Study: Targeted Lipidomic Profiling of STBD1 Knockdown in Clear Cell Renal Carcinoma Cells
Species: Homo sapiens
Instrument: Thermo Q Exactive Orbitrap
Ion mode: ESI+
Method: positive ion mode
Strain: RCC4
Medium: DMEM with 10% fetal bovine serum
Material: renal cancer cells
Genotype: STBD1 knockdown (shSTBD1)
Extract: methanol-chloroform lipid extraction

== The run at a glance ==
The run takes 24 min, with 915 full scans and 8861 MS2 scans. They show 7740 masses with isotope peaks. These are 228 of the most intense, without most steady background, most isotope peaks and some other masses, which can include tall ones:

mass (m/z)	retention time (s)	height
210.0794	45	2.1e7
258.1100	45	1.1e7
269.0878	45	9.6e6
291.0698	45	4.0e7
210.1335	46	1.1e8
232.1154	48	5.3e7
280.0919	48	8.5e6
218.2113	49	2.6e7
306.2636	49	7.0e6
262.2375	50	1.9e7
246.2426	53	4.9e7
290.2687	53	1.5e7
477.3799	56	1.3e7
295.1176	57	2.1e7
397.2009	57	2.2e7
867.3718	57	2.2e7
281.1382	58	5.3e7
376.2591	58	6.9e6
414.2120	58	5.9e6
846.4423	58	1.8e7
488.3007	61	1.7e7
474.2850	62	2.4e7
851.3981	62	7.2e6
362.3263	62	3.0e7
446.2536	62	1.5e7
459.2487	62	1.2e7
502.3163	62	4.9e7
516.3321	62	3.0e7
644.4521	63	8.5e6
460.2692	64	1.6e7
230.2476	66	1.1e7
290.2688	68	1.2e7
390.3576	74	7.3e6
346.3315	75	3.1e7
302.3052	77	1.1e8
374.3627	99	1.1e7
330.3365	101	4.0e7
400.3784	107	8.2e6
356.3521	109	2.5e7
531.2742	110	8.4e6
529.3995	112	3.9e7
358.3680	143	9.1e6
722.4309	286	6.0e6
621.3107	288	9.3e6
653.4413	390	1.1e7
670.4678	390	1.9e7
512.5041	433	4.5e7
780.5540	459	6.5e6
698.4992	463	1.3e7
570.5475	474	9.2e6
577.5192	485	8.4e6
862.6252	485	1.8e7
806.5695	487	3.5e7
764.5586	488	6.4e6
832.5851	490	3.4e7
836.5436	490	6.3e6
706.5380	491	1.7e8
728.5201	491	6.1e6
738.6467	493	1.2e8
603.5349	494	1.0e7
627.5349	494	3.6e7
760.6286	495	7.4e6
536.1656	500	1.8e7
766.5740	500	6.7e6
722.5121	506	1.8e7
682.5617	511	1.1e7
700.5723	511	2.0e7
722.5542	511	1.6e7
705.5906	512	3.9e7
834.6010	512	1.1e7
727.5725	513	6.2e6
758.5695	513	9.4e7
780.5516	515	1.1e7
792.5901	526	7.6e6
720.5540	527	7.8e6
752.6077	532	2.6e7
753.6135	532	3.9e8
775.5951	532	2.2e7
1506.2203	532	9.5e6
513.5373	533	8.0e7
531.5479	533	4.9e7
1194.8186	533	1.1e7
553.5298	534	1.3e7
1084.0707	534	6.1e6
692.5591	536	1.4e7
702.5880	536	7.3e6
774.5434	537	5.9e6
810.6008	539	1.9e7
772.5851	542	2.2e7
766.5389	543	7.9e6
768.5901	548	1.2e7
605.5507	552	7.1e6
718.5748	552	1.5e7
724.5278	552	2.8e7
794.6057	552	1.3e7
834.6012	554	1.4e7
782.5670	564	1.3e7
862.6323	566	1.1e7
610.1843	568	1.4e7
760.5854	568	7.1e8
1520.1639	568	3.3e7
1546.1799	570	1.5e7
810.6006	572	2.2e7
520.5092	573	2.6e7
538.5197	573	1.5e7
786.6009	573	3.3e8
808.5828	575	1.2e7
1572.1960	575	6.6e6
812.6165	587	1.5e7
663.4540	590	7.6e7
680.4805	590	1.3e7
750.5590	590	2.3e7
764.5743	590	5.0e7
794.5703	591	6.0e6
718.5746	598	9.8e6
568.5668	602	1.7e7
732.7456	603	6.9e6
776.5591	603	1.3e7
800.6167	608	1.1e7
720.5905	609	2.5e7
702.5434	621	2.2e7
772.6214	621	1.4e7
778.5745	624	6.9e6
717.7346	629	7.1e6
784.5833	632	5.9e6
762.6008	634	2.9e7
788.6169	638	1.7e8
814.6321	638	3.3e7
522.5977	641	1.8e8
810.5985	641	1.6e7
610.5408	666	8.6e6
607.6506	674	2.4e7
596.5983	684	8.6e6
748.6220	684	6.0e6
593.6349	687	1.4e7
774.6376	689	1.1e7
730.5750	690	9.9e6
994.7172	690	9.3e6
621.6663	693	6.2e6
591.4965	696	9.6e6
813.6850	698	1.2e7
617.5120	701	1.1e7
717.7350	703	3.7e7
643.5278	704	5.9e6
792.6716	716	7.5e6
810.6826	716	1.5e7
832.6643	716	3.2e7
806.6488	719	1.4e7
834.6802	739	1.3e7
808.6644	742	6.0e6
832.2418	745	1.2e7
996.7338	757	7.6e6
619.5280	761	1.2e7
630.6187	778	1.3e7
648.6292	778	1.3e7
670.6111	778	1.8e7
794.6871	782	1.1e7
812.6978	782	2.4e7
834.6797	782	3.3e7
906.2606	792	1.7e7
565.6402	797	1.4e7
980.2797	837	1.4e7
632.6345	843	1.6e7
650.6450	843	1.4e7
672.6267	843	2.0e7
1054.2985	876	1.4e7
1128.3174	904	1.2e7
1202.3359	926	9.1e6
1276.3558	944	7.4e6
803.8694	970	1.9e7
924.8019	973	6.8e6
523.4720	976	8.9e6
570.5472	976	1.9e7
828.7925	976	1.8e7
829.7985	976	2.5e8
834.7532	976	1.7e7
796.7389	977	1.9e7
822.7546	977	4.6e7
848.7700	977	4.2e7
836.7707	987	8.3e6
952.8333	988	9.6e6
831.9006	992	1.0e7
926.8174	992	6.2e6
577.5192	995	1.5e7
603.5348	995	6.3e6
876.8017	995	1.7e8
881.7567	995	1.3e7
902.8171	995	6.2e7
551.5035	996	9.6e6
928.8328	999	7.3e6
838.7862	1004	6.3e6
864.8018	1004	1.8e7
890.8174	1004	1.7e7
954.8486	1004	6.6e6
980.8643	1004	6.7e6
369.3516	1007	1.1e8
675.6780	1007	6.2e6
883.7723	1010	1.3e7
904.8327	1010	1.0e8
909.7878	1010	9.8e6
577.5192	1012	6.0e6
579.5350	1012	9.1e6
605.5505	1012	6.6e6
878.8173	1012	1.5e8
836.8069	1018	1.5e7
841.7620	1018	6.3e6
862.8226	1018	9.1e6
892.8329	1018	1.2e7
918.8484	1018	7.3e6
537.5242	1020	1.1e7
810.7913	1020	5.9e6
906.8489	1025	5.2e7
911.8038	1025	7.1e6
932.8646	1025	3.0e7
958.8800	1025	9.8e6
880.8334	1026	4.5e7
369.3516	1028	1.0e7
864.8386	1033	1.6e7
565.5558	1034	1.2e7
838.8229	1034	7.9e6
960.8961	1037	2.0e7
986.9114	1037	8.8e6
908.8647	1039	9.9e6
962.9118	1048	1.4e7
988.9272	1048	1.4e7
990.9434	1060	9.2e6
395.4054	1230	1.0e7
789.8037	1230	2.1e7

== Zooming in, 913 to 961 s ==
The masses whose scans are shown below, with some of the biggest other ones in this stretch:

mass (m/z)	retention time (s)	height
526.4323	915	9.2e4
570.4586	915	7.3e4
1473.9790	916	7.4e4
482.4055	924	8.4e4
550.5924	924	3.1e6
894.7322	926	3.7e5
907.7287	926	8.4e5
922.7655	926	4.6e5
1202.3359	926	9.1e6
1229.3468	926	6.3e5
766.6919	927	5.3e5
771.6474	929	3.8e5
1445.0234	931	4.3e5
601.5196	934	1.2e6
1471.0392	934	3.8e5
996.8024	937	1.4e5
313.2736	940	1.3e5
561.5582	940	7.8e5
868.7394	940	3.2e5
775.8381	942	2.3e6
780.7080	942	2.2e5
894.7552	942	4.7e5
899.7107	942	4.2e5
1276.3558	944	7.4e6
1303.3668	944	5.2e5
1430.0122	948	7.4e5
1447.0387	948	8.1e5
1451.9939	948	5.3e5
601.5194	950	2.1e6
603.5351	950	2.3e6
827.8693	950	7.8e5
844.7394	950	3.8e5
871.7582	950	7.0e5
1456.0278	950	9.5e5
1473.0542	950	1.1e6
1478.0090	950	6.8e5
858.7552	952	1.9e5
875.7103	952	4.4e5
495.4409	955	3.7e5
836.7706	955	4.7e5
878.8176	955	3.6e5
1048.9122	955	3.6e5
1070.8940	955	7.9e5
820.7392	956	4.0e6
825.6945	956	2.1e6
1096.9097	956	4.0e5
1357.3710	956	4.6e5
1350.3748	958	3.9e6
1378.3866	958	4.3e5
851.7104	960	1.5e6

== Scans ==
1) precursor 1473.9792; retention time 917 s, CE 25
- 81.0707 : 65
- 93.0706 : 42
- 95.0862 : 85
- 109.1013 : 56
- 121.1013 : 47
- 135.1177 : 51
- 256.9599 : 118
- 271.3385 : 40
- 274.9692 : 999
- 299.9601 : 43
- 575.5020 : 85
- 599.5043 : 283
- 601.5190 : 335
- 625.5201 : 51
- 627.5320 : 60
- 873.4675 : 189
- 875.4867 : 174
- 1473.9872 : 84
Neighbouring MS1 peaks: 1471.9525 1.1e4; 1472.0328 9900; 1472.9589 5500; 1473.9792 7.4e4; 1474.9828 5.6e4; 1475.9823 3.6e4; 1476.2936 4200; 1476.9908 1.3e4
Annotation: Probably CL 72:7, C81H144O17P2, as [M+Na]+.
Annotated peaks:
- 81.0707 = C6H9+
- 93.0706 = C7H9+
- 95.0862 = C7H11+
- 109.1013 = C8H13+
- 121.1013 = C9H13+
- 135.1177 = C10H15+
- 256.9599 = C3H8NaO8P2+
- 1473.9872 = C81H144NaO17P2+ (precursor)

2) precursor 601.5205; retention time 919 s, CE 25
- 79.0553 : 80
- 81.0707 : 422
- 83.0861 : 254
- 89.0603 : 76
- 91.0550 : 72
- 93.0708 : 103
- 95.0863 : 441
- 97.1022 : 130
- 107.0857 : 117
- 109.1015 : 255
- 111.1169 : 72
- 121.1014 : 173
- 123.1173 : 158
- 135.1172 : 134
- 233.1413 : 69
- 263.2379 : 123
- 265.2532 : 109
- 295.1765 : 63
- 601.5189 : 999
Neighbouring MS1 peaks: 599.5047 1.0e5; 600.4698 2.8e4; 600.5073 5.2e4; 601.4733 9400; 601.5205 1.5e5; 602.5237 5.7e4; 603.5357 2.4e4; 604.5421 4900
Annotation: Likely formula C39H70O5 ([M+H-H2O]+, ion C39H69O4+).
Annotated peaks:
- 79.0553 = C6H7+
- 81.0707 = C6H9+
- 83.0861 = C6H11+
- 91.0550 = C7H7+
- 93.0708 = C7H9+
- 95.0863 = C7H11+
- 97.1022 = C7H13+
- 107.0857 = C8H11+
- 109.1015 = C8H13+
- 111.1169 = C8H15+
- 121.1014 = C9H13+
- 123.1173 = C9H15+
- 135.1172 = C10H15+
- 263.2379 = C18H31O+
- 265.2532 = C18H33O+
- 601.5189 = C39H69O4+ (precursor)

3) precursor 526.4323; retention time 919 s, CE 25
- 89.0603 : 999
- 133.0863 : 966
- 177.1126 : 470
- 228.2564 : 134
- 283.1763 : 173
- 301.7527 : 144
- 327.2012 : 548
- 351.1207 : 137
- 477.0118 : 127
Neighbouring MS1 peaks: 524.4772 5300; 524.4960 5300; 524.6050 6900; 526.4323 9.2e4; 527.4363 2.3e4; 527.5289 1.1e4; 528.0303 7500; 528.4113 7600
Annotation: Likely formula C27H56O8 ([M+NH4]+, ion C27H60NO8+).
Annotated peaks:
- 283.1763 = C12H27O7+
Candidates for C27H56O8 [M+NH4]+, with the chance of each:
- CCCCCCCCCCCCCOCCOCCOCCOCCOCCOCCOCCO (19%)
- CCCCCCCCCCCC(C)OCCOCCOCCOCCOCCOCCOCCO (in silico) (10%)
- something else (71%)

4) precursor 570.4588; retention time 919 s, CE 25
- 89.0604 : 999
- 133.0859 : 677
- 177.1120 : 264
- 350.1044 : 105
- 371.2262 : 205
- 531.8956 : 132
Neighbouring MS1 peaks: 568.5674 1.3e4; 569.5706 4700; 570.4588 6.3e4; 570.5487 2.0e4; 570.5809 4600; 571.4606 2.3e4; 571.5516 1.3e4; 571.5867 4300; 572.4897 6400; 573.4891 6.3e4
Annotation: Likely formula C29H60O9 ([M+NH4]+, ion C29H64NO9+). Class: Organooxygen compounds.
Annotated peaks:
- 89.0604 = C4H9O2+
- 133.0859 = C6H13O3+
- 177.1120 = C8H17O4+
Candidates for C29H60O9 [M+NH4]+, with the chance of each:
- CCCCCCCCCCCC(C)OCCOCCOCCOCCOCCOCCOCCOCCO (26%)
- CCCCCCCCCCCCCOCCOCCOCCOCCOCCOCCOCCOCCO (14%)
- CCCCCCCCCCC(CC)OCCOCCOCCOCCOCCOCCOCCOCCO (in silico) (4%)
- CCCCCCC(CCCCCC)OCCOCCOCCOCCOCCOCCOCCOCCO (in silico) (3%)
- something else (53%)

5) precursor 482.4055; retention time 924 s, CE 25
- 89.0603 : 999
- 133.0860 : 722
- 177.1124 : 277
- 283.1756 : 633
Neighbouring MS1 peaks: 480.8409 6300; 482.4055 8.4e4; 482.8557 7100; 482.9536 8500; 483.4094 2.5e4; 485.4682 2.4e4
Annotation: Likely formula C25H52O7 ([M+NH4]+, ion C25H56NO7+). Class: Organooxygen compounds.
Annotated peaks:
- 283.1756 = C12H27O7+
Candidates for C25H52O7 [M+NH4]+, with the chance of each:
- CCCCCCCCCCCCCOCCOCCOCCOCCOCCOCCO (28%)
- CCCCCCCCCCCC(C)OCCOCCOCCOCCOCCOCCO (in silico) (6%)
- something else (66%)

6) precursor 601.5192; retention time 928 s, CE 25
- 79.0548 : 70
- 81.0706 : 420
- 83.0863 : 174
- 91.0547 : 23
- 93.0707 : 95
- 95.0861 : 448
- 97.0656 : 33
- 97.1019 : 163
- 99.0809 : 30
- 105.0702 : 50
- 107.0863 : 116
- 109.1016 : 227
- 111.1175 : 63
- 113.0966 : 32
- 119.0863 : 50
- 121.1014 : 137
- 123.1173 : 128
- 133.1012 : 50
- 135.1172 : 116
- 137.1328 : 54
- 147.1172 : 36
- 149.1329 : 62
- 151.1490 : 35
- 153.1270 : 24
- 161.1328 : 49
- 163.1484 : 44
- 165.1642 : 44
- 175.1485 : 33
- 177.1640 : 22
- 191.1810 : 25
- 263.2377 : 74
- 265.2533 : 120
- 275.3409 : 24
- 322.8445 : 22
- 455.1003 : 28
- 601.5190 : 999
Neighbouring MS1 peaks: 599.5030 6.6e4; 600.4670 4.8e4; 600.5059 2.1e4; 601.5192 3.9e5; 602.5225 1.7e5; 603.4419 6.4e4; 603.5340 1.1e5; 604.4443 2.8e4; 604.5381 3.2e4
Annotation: The ion is C39H69O4+.
Annotated peaks:
- 79.0548 = C6H7+
- 81.0706 = C6H9+
- 83.0863 = C6H11+
- 91.0547 = C7H7+
- 93.0707 = C7H9+
- 95.0861 = C7H11+
- 97.0656 = C6H9O+
- 97.1019 = C7H13+
- 99.0809 = C6H11O+
- 105.0702 = C8H9+
- 107.0863 = C8H11+
- 109.1016 = C8H13+
- 111.1175 = C8H15+
- 113.0966 = C7H13O+
- 119.0863 = C9H11+
- 121.1014 = C9H13+
- 123.1173 = C9H15+
- 133.1012 = C10H13+
- 135.1172 = C10H15+
- 137.1328 = C10H17+
- 147.1172 = C11H15+
- 149.1329 = C11H17+
- 151.1490 = C11H19+
- 161.1328 = C12H17+
- 163.1484 = C12H19+
- 165.1642 = C12H21+
- 175.1485 = C13H19+
- 177.1640 = C13H21+
- 191.1810 = C14H23+
- 263.2377 = C18H31O+
- 265.2533 = C18H33O+
- 601.5190 = C39H69O4+ (precursor)

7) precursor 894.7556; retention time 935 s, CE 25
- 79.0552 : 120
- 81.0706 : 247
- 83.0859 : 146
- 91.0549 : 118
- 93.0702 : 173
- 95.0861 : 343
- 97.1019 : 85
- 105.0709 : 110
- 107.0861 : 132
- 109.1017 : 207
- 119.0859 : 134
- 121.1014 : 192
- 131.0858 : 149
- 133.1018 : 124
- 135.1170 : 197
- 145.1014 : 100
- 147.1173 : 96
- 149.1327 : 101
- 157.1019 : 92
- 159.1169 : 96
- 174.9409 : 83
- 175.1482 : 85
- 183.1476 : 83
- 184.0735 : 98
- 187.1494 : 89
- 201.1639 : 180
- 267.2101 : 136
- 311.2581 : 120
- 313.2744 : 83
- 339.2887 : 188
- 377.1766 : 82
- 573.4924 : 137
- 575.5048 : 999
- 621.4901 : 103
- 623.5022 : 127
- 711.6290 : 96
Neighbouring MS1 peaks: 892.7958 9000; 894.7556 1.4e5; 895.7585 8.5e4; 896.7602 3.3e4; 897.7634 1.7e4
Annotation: Likely formula C57H96O6 ([M+NH4]+, ion C57H100NO6+).
Annotated peaks:
- 79.0552 = C6H7+
- 81.0706 = C6H9+
- 83.0859 = C6H11+
- 91.0549 = C7H7+
- 93.0702 = C7H9+
- 95.0861 = C7H11+
- 97.1019 = C7H13+
- 105.0709 = C8H9+
- 107.0861 = C8H11+
- 109.1017 = C8H13+
- 119.0859 = C9H11+
- 121.1014 = C9H13+
- 131.0858 = C10H11+
- 133.1018 = C10H13+
- 135.1170 = C10H15+
- 145.1014 = C11H13+
- 147.1173 = C11H15+
- 149.1327 = C11H17+
- 157.1019 = C12H13+
- 159.1169 = C12H15+
- 175.1482 = C13H19+
- 187.1494 = C14H19+
- 201.1639 = C15H21+
- 313.2744 = C19H37O3+
- 377.1766 = C24H25O4+
- 573.4924 = C40H63NO+•
- 575.5048 = C37H67O4+
- 621.4901 = C41H65O4+

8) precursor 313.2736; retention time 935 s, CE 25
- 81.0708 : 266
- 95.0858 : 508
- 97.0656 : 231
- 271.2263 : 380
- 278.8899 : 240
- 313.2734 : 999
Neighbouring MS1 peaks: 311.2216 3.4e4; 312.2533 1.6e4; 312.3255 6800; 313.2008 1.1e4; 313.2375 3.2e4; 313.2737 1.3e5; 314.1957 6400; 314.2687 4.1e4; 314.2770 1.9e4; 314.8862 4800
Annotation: The ion is C19H37O3+.
Annotated peaks:
- 81.0708 = C6H9+
- 95.0858 = C7H11+
- 97.0656 = C6H9O+
- 313.2734 = C19H37O3+ (precursor)

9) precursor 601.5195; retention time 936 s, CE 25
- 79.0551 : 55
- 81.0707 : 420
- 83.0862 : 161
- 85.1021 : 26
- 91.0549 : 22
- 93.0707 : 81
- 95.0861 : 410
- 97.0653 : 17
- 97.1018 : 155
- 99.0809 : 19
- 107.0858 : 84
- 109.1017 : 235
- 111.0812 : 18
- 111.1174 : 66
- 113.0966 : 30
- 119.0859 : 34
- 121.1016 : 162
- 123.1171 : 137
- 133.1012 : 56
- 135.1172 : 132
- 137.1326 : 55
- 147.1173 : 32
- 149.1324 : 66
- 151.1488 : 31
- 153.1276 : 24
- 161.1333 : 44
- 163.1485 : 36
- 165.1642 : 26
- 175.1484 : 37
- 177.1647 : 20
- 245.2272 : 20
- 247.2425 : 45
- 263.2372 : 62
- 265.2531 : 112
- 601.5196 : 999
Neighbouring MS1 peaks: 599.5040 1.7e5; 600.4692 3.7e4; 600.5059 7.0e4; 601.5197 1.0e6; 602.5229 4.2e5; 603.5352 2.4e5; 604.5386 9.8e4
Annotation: The ion is C39H69O4+.
Annotated peaks:
- 79.0551 = C6H7+
- 81.0707 = C6H9+
- 83.0862 = C6H11+
- 85.1021 = C6H13+
- 91.0549 = C7H7+
- 93.0707 = C7H9+
- 95.0861 = C7H11+
- 97.0653 = C6H9O+
- 97.1018 = C7H13+
- 99.0809 = C6H11O+
- 107.0858 = C8H11+
- 109.1017 = C8H13+
- 111.0812 = C7H11O+
- 111.1174 = C8H15+
- 113.0966 = C7H13O+
- 119.0859 = C9H11+
- 121.1016 = C9H13+
- 123.1171 = C9H15+
- 133.1012 = C10H13+
- 135.1172 = C10H15+
- 137.1326 = C10H17+
- 147.1173 = C11H15+
- 149.1324 = C11H17+
- 151.1488 = C11H19+
- 153.1276 = C10H17O+
- 161.1333 = C12H17+
- 163.1485 = C12H19+
- 165.1642 = C12H21+
- 175.1484 = C13H19+
- 177.1647 = C13H21+
- 245.2272 = C18H29+
- 247.2425 = C18H31+
- 263.2372 = C18H31O+
- 265.2531 = C18H33O+
- 601.5196 = C39H69O4+ (precursor)

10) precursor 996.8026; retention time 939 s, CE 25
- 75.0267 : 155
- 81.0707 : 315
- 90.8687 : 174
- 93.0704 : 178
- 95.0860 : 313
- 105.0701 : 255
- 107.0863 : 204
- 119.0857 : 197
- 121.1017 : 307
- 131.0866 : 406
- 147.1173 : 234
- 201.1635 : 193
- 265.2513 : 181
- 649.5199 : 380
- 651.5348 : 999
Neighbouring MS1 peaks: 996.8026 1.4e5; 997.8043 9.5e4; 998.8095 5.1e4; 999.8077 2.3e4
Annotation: The ion is C65H106NO6+. Class: Glycerolipids.
Annotated peaks:
- 81.0707 = C6H9+
- 93.0704 = C7H9+
- 95.0860 = C7H11+
- 105.0701 = C8H9+
- 107.0863 = C8H11+
- 119.0857 = C9H11+
- 121.1017 = C9H13+
- 131.0866 = C10H11+
- 147.1173 = C11H15+

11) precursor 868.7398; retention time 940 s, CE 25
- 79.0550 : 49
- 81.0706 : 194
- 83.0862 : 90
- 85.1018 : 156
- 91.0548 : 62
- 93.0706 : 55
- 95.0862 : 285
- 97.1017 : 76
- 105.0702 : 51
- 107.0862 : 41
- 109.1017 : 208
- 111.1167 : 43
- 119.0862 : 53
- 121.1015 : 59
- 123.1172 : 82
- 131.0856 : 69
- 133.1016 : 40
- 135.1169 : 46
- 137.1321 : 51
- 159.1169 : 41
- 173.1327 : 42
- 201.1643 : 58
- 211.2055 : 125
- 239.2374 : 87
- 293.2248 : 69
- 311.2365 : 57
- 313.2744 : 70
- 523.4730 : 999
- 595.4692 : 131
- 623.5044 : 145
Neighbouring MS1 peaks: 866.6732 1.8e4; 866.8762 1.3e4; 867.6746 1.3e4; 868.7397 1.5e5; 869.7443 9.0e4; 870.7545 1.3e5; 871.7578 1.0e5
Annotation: Tentative composition C55H98NO6+.
Annotated peaks:
- 79.0550 = C6H7+
- 81.0706 = C6H9+
- 83.0862 = C6H11+
- 85.1018 = C6H13+
- 91.0548 = C7H7+
- 93.0706 = C7H9+
- 95.0862 = C7H11+
- 97.1017 = C7H13+
- 105.0702 = C8H9+
- 107.0862 = C8H11+
- 109.1017 = C8H13+
- 111.1167 = C8H15+
- 119.0862 = C9H11+
- 121.1015 = C9H13+
- 123.1172 = C9H15+
- 131.0856 = C10H11+
- 133.1016 = C10H13+
- 135.1169 = C10H15+
- 159.1169 = C12H15+
- 173.1327 = C13H17+
- 201.1643 = C15H21+
- 239.2374 = C16H31O+
- 313.2744 = C19H37O3+
- 523.4730 = C33H63O4+

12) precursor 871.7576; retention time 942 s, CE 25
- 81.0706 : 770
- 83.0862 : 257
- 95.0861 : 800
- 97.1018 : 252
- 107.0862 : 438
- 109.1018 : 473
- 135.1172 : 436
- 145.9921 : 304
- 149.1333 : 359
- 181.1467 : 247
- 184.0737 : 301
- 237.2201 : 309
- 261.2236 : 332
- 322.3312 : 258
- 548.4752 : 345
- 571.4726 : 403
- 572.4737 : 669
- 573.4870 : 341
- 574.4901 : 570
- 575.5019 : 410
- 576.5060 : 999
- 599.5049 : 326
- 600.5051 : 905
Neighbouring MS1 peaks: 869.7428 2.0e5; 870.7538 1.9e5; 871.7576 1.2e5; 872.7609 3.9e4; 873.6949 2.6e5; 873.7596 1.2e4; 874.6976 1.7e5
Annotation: Small ions: 149.1333 C11H17+, 135.1172 C10H15+, 109.1018 C8H13+, 107.0862 C8H11+, 97.1018 C7H13+, 95.0861 C7H11+, 83.0862 C6H11+, 81.0706 C6H9+.

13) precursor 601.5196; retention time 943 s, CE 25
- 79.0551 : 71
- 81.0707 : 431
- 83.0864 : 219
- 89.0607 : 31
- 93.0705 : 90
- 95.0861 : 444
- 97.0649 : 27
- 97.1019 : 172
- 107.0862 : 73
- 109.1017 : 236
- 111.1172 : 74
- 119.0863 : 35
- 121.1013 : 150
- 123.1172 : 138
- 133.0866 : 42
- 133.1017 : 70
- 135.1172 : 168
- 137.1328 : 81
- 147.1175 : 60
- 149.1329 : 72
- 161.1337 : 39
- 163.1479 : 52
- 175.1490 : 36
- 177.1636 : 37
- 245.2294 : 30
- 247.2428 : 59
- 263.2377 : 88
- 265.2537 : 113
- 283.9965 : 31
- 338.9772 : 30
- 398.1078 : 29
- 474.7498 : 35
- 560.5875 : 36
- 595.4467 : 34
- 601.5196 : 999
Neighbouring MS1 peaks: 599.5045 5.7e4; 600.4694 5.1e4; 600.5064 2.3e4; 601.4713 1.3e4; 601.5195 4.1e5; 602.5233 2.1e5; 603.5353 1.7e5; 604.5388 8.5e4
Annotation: The ion is C39H69O4+.
Annotated peaks:
- 79.0551 = C6H7+
- 81.0707 = C6H9+
- 83.0864 = C6H11+
- 93.0705 = C7H9+
- 95.0861 = C7H11+
- 97.0649 = C6H9O+
- 97.1019 = C7H13+
- 107.0862 = C8H11+
- 109.1017 = C8H13+
- 111.1172 = C8H15+
- 119.0863 = C9H11+
- 121.1013 = C9H13+
- 123.1172 = C9H15+
- 133.1017 = C10H13+
- 135.1172 = C10H15+
- 137.1328 = C10H17+
- 147.1175 = C11H15+
- 149.1329 = C11H17+
- 161.1337 = C12H17+
- 163.1479 = C12H19+
- 175.1490 = C13H19+
- 247.2428 = C18H31+
- 263.2377 = C18H31O+
- 265.2537 = C18H33O+
- 601.5196 = C39H69O4+ (precursor)

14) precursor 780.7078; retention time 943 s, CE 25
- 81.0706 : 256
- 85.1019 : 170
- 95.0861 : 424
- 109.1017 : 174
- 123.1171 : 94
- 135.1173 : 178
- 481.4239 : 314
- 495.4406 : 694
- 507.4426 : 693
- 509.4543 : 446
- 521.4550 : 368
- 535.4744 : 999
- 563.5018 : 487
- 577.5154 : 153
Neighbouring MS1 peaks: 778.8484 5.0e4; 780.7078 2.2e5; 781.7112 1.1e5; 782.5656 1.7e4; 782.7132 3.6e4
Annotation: [M+NH4]+ of TG 45:1, C48H90O6 (rule-based lipid annotation).
Annotated peaks:
- 81.0706 = C6H9+
- 85.1019 = C6H13+
- 95.0861 = C7H11+
- 109.1017 = C8H13+
- 123.1171 = C9H15+
- 135.1173 = C10H15+
- 507.4426 = C32H59O4+
- 535.4744 = C34H63O4+

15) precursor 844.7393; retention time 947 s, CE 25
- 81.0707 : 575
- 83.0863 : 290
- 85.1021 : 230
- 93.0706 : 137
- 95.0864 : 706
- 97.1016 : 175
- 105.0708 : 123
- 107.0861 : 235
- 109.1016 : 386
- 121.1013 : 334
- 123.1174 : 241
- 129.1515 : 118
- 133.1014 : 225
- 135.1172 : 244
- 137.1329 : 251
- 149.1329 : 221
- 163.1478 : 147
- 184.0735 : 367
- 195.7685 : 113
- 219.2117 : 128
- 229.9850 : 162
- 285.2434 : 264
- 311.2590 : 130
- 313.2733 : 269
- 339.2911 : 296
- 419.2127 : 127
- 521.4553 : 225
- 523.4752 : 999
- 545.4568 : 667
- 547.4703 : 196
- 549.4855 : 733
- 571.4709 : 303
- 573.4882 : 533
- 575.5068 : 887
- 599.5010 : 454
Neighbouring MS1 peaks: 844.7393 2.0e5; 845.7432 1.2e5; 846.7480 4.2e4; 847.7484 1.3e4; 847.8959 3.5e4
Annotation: [M+NH4]+ of TG 50:4, C53H94O6 (rule-based lipid annotation).
Annotated peaks:
- 81.0707 = C6H9+
- 83.0863 = C6H11+
- 85.1021 = C6H13+
- 93.0706 = C7H9+
- 95.0864 = C7H11+
- 97.1016 = C7H13+
- 105.0708 = C8H9+
- 107.0861 = C8H11+
- 109.1016 = C8H13+
- 121.1013 = C9H13+
- 123.1174 = C9H15+
- 133.1014 = C10H13+
- 135.1172 = C10H15+
- 137.1329 = C10H17+
- 149.1329 = C11H17+
- 219.2117 = C16H27+
- 285.2434 = C17H33O3+
- 311.2590 = C19H35O3+
- 339.2911 = C21H39O3+
- 523.4752 = C33H63O4+
- 575.5068 = C37H67O4+

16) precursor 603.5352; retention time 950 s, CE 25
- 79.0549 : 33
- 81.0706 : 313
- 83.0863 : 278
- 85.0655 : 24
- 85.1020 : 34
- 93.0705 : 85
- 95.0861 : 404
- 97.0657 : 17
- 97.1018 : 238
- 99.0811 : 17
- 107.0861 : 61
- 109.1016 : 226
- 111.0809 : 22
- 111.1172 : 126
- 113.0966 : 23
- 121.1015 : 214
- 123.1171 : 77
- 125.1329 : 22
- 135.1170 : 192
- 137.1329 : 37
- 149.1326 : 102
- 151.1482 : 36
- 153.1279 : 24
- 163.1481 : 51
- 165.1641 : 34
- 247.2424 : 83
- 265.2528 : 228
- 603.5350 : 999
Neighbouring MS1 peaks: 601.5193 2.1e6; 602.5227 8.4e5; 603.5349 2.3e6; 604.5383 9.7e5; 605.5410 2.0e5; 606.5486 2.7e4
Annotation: The ion is C39H71O4+.
Annotated peaks:
- 79.0549 = C6H7+
- 81.0706 = C6H9+
- 83.0863 = C6H11+
- 85.0655 = C5H9O+
- 85.1020 = C6H13+
- 93.0705 = C7H9+
- 95.0861 = C7H11+
- 97.0657 = C6H9O+
- 97.1018 = C7H13+
- 99.0811 = C6H11O+
- 107.0861 = C8H11+
- 109.1016 = C8H13+
- 111.0809 = C7H11O+
- 111.1172 = C8H15+
- 113.0966 = C7H13O+
- 121.1015 = C9H13+
- 123.1171 = C9H15+
- 125.1329 = C9H17+
- 135.1170 = C10H15+
- 137.1329 = C10H17+
- 149.1326 = C11H17+
- 151.1482 = C11H19+
- 153.1279 = C10H17O+
- 163.1481 = C12H19+
- 165.1641 = C12H21+
- 247.2424 = C18H31+
- 603.5350 = C39H71O4+ (precursor)

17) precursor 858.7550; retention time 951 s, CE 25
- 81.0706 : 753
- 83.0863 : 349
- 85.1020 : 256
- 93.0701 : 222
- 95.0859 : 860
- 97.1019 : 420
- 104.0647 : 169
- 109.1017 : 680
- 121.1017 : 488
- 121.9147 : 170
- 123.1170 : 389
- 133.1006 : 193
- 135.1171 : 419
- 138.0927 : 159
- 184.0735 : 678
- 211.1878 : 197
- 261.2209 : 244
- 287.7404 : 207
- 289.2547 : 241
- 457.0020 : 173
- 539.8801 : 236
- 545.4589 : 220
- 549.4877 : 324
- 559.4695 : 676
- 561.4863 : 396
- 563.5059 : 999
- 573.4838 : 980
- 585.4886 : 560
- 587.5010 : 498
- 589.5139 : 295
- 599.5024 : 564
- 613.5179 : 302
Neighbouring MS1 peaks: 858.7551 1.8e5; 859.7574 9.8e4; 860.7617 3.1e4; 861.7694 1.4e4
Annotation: Small ions: 135.1171 C10H15+, 123.1170 C9H15+, 121.1017 C9H13+, 109.1017 C8H13+, 97.1019 C7H13+, 95.0859 C7H11+, 93.0701 C7H9+, 85.1020 C6H13+, 83.0863 C6H11+, 81.0706 C6H9+.

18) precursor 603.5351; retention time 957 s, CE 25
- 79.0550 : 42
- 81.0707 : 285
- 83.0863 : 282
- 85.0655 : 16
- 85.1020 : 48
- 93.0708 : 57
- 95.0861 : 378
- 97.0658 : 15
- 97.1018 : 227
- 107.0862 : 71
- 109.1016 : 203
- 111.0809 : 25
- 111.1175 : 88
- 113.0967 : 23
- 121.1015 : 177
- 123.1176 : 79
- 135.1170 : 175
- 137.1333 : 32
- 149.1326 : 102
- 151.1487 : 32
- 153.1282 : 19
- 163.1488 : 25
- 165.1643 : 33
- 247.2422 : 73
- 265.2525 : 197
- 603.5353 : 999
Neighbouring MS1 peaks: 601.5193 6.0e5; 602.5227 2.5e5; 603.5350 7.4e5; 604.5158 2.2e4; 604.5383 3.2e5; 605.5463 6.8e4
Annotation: The ion is C39H71O4+. Class: Glycerolipids.
Annotated peaks:
- 79.0550 = C6H7+
- 81.0707 = C6H9+
- 83.0863 = C6H11+
- 85.0655 = C5H9O+
- 85.1020 = C6H13+
- 93.0708 = C7H9+
- 95.0861 = C7H11+
- 97.0658 = C6H9O+
- 97.1018 = C7H13+
- 107.0862 = C8H11+
- 109.1016 = C8H13+
- 111.0809 = C7H11O+
- 111.1175 = C8H15+
- 113.0967 = C7H13O+
- 121.1015 = C9H13+
- 123.1176 = C9H15+
- 135.1170 = C10H15+
- 137.1333 = C10H17+
- 149.1326 = C11H17+
- 151.1487 = C11H19+
- 153.1282 = C10H17O+
- 163.1488 = C12H19+
- 165.1643 = C12H21+
- 603.5353 = C39H71O4+ (precursor)

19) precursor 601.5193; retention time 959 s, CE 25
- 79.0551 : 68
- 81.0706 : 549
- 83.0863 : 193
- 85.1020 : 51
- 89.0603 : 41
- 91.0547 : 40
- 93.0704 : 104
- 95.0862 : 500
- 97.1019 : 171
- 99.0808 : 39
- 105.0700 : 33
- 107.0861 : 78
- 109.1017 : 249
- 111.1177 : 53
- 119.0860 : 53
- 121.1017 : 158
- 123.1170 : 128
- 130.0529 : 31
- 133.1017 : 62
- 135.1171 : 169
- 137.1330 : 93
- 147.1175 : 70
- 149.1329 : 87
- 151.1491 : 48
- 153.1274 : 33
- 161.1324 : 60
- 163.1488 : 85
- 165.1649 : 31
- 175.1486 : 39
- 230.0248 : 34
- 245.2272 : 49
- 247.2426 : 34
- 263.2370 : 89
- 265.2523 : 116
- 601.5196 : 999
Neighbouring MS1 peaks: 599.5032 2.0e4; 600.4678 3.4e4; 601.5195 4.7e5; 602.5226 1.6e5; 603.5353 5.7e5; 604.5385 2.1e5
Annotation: The ion is C39H69O4+.
Annotated peaks:
- 79.0551 = C6H7+
- 81.0706 = C6H9+
- 83.0863 = C6H11+
- 85.1020 = C6H13+
- 91.0547 = C7H7+
- 93.0704 = C7H9+
- 95.0862 = C7H11+
- 97.1019 = C7H13+
- 99.0808 = C6H11O+
- 105.0700 = C8H9+
- 107.0861 = C8H11+
- 109.1017 = C8H13+
- 111.1177 = C8H15+
- 119.0860 = C9H11+
- 121.1017 = C9H13+
- 123.1170 = C9H15+
- 133.1017 = C10H13+
- 135.1171 = C10H15+
- 137.1330 = C10H17+
- 147.1175 = C11H15+
- 149.1329 = C11H17+
- 151.1491 = C11H19+
- 153.1274 = C10H17O+
- 161.1324 = C12H17+
- 163.1488 = C12H19+
- 165.1649 = C12H21+
- 175.1486 = C13H19+
- 245.2272 = C18H29+
- 247.2426 = C18H31+
- 601.5196 = C39H69O4+ (precursor)

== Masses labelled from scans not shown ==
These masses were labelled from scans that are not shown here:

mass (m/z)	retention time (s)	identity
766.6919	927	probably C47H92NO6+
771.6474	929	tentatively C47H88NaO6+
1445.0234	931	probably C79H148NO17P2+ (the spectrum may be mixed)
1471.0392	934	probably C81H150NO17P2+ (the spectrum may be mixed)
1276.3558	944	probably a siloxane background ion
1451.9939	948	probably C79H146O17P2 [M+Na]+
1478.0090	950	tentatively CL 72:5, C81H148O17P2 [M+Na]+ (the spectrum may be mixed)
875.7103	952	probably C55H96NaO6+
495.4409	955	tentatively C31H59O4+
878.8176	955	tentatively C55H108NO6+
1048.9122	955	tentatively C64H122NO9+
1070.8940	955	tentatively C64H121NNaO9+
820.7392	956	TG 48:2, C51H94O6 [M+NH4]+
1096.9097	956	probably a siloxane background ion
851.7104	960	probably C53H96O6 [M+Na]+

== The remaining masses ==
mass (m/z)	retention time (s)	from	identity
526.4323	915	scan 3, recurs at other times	probably C27H56O8 [M+NH4]+ (perhaps background, or a peak's tail)
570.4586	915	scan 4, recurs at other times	probably C29H60O9 [M+NH4]+ (perhaps background, or a peak's tail)
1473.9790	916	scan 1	likely CL 72:7, C81H144O17P2 [M+Na]+
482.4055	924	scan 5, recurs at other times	probably C25H52O7 [M+NH4]+ (perhaps background, or a peak's tail)
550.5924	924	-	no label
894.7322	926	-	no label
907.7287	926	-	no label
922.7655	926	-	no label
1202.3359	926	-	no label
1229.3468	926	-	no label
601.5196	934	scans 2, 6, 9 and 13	probably C39H70O5 [M+H-H2O]+
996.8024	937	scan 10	C65H106NO6+
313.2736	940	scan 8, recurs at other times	C19H37O3+ (perhaps background, or a peak's tail)
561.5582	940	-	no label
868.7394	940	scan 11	tentatively C55H98NO6+
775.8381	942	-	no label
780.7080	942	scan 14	TG 45:1, C48H90O6 [M+NH4]+
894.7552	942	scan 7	probably C57H96O6 [M+NH4]+
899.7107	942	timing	probably [M+Na]+ of the molecule that gives 894.7552 (C57H96O6)
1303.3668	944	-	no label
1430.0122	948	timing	probably [M+H]+ of the molecule that gives 1451.9939 (C79H146O17P2)
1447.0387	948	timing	probably [M+NH4]+ of the molecule that gives 1451.9939 (C79H146O17P2)
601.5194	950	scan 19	C39H69O4+
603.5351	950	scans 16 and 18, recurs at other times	C39H71O4+ (perhaps background, or a peak's tail)
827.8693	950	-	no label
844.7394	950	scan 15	TG 50:4, C53H94O6 [M+NH4]+
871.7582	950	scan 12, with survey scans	probably an isotope peak of 870.7549
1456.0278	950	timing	probably [M+H]+ of the molecule that gives 1478.0090 (tentatively CL 72:5)
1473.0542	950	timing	probably [M+NH4]+ of the molecule that gives 1478.0090 (tentatively CL 72:5)
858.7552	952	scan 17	no label
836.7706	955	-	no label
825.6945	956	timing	probably [M+Na]+ of the molecule that gives 820.7392 (TG 48:2)
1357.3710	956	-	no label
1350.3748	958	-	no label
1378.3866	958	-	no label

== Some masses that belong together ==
- At 942 s, 2 masses probably come from one molecule, C57H96O6: 894.7552 [M+NH4]+ and 899.7107 [M+Na]+.
- At 948 s, 3 masses probably come from one molecule, C79H146O17P2: 1451.9939 [M+Na]+, 1430.0122 [M+H]+ and 1447.0387 [M+NH4]+.
- At 950 s, 3 masses probably come from one molecule, tentatively CL 72:5 (C81H148O17P2): 1478.0090 [M+Na]+, 1456.0278 [M+H]+ and 1473.0542 [M+NH4]+.
- At 956 s, 2 masses probably come from one molecule, TG 48:2 (C51H94O6): 820.7392 [M+NH4]+ and 825.6945 [M+Na]+.